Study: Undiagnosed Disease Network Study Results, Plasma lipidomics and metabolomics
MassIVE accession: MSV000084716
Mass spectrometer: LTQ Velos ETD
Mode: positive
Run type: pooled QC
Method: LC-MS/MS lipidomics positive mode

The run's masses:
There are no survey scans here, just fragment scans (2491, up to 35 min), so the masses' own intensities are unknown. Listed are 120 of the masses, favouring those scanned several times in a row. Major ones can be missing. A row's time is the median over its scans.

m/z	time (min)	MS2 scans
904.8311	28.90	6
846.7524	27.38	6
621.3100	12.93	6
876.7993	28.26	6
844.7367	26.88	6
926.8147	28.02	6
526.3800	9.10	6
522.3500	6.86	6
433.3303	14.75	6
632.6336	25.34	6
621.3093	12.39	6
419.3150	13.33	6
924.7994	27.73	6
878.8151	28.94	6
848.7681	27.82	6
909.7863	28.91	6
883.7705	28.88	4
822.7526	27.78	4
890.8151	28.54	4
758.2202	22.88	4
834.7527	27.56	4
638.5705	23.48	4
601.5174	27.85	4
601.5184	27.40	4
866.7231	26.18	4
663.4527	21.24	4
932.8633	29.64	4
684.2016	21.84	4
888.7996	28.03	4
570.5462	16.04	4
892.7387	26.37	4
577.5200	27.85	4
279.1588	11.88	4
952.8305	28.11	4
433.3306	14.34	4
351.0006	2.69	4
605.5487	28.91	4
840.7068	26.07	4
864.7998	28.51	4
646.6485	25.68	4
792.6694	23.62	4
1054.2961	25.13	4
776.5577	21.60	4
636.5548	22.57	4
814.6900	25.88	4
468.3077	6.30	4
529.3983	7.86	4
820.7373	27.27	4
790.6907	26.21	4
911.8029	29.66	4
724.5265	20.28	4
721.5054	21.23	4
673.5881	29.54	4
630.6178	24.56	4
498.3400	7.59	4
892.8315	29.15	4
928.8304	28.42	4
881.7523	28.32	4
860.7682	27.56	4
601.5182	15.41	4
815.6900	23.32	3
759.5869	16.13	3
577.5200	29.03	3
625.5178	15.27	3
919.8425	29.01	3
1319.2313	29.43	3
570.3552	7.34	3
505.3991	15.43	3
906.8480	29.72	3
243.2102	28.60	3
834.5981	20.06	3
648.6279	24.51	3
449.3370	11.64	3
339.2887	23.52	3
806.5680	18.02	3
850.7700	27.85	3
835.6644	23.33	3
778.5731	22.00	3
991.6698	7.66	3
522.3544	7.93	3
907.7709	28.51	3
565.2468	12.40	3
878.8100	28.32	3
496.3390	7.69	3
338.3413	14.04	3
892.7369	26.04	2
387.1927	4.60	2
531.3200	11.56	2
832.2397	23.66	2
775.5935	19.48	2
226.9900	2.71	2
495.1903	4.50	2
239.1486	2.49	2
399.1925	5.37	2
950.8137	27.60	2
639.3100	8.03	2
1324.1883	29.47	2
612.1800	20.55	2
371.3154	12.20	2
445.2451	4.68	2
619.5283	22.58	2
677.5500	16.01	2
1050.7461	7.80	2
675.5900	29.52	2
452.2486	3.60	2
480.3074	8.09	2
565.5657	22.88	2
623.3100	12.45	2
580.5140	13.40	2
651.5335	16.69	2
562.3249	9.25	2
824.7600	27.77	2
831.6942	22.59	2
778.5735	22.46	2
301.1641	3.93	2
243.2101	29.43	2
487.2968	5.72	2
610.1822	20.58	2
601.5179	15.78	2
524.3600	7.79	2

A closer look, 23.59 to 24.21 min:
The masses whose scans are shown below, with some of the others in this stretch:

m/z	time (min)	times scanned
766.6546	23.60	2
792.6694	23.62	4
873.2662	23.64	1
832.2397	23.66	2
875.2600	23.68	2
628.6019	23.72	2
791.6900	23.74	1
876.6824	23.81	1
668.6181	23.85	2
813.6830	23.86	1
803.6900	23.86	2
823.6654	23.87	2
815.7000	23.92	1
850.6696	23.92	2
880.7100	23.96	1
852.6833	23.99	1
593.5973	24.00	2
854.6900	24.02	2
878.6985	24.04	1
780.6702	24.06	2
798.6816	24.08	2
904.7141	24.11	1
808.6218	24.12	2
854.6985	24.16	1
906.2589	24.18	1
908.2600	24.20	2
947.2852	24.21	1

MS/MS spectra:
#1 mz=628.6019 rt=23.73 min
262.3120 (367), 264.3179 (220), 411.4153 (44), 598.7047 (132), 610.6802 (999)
Composition C42H78NO2+; not identified further. This scan alone may not settle the call. Some main peaks are unassigned, so the spectrum may be mixed.

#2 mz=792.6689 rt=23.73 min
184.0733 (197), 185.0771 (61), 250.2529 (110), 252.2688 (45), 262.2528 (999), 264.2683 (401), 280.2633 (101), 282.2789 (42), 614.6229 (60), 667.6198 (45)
Tentatively the lipid HexCer 42:2;O2 (C48H91NO8, [M+H-H2O]+). Confidence 0.61.
Peak assignments: 250.2529 C17H32N+; 252.2688 C17H34N+; 262.2528 C18H32N+; 264.2683 C18H34N+; 280.2633 C18H34NO+; 282.2789 C18H36NO+; 614.6229 C42H80NO+

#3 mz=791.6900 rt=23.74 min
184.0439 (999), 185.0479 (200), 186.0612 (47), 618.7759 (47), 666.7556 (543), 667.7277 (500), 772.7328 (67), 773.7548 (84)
Ion formula probably C45H94N2O6P+. What was isolated is the M+2 isotope of that ion.

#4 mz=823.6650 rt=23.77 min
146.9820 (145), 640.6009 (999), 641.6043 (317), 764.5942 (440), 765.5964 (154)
Ion C46H93N2NaO6P+, likely [M+Na]+ of C46H93N2O6P; structure open. Confidence 0.90. Likely class: Sphingolipids.
Peak assignments: 146.9820 C2H5NaO4P+; 764.5942 C43H84NNaO6P+ (loss of C3H9N)

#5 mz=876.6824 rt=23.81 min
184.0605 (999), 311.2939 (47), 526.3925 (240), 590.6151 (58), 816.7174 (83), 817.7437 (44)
Probably PC O-44:6, C52H94NO7P, as [M+H]+. This scan alone may not settle the call. Confidence 0.75.
Peak assignments: 184.0605 C8H10NO4+; 311.2939 C20H39O2+

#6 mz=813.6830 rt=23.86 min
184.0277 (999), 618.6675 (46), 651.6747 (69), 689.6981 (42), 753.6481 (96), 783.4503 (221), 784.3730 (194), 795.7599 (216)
Ion C47H94N2O6P+, likely [M+H]+ of C47H93N2O6P; structure open. Confidence 0.79. Likely class: Sphingolipids. This scan alone may not settle the call.
Peak assignments: 184.0277 C8H9O3P+•; 651.6747 C42H87N2O2+

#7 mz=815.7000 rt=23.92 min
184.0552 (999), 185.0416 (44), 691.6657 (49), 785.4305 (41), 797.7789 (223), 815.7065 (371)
Ion formula probably C47H96N2O6P+. This scan alone may not settle the call. Some main peaks are unassigned, so the spectrum may be mixed.

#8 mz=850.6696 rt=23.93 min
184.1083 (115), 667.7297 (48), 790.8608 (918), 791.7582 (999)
Ion formula probably C50H93NO7P+. This scan alone may not settle the call. Some main peaks are unassigned, so the spectrum may be mixed.

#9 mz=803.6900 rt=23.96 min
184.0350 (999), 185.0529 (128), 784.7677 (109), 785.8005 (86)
Ion formula probably C46H94N2O6P+. What was isolated is the M+2 isotope of that ion.

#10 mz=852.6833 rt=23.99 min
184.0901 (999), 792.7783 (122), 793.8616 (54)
Ion formula probably C50H95NO7P+. This scan alone may not settle the call.

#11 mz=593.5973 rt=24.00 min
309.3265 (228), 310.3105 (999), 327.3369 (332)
Likely CCCCCCCCCCCCCCCCCC(=O)NCCNC(=O)CCCCCCCCCCCCCCCCC or a close isomer (C38H76N2O2, [M+H]+). Confidence 0.75.
Peak assignments: 309.3265 C20H41N2+; 310.3105 C20H40NO+; 327.3369 C20H43N2O+

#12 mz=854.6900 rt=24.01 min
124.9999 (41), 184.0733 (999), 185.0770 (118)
Tentatively the lipid PC O-42:4 (C50H94NO7P, [M+H]+). What was isolated is the M+2 isotope of that ion. Confidence 0.62.

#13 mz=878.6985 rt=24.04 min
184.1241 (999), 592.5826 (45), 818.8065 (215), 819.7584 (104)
Ion C52H97NO7P+, likely [M+H-H2O]+ of C52H98NO8P; structure open. Confidence 0.72.
Peak assignments: 592.5826 C42H74N+

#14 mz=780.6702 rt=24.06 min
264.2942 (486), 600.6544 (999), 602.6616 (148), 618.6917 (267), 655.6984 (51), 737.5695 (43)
Tentatively the lipid HexCer 41:1;O2 (C47H91NO8, [M+H-H2O]+). Confidence 0.63.
Peak assignments: 618.6917 C43H88N+

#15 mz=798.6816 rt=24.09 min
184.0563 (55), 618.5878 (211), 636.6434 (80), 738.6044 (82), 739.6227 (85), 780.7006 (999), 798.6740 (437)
Composition C47H92NO8+; not identified further. This scan alone may not settle the call.

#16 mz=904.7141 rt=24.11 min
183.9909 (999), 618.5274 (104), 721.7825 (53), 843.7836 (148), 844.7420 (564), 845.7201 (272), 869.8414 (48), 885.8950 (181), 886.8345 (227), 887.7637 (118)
Ion formula probably C54H99NO7P+. This scan alone may not settle the call.

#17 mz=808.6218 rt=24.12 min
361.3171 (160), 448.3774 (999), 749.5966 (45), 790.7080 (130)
Composition C47H87NO7P+; not identified further. This scan alone may not settle the call. Confidence 0.97.
Peak assignments: 448.3774 C28H50NO3+

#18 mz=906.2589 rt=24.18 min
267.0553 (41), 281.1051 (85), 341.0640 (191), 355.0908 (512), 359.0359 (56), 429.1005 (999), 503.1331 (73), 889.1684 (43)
Likely siloxane background ion. This scan alone may not settle the call. Confidence 0.93.

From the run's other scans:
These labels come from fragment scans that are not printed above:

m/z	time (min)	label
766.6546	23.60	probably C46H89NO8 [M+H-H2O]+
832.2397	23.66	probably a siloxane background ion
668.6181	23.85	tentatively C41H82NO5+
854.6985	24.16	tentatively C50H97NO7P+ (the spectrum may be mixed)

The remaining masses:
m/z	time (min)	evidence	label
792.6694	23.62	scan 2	tentatively HexCer 42:2;O2, C48H91NO8 [M+H-H2O]+
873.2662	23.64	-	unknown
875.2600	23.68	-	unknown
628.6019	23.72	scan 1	probably C42H78NO2+ (the spectrum may be mixed)
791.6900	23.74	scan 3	perhaps an isotope peak of C45H94N2O6P+
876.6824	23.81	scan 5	likely PC O-44:6, C52H94NO7P [M+H]+
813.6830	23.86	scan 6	probably C47H93N2O6P [M+H]+
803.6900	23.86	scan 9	perhaps an isotope peak of C46H94N2O6P+
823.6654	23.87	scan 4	probably C46H93N2O6P [M+Na]+
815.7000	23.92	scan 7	tentatively C47H96N2O6P+ (the spectrum may be mixed)
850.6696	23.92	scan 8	tentatively C50H93NO7P+ (the spectrum may be mixed)
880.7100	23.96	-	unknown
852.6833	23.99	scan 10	tentatively C50H95NO7P+
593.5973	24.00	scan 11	likely CCCCCCCCCCCCCCCCCC(=O)NCCNC(=O)CCCCCCCCCCCCCCCCC or an isomer, C38H76N2O2 [M+H]+, usually a lab contaminant
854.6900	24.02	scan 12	perhaps an isotope peak of C50H95NO7P+
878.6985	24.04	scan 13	probably C52H98NO8P [M+H-H2O]+
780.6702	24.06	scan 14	tentatively HexCer 41:1;O2, C47H91NO8 [M+H-H2O]+
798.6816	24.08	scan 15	probably C47H92NO8+
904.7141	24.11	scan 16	tentatively C54H99NO7P+
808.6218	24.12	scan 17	probably C47H87NO7P+
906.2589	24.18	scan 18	probably a siloxane background ion
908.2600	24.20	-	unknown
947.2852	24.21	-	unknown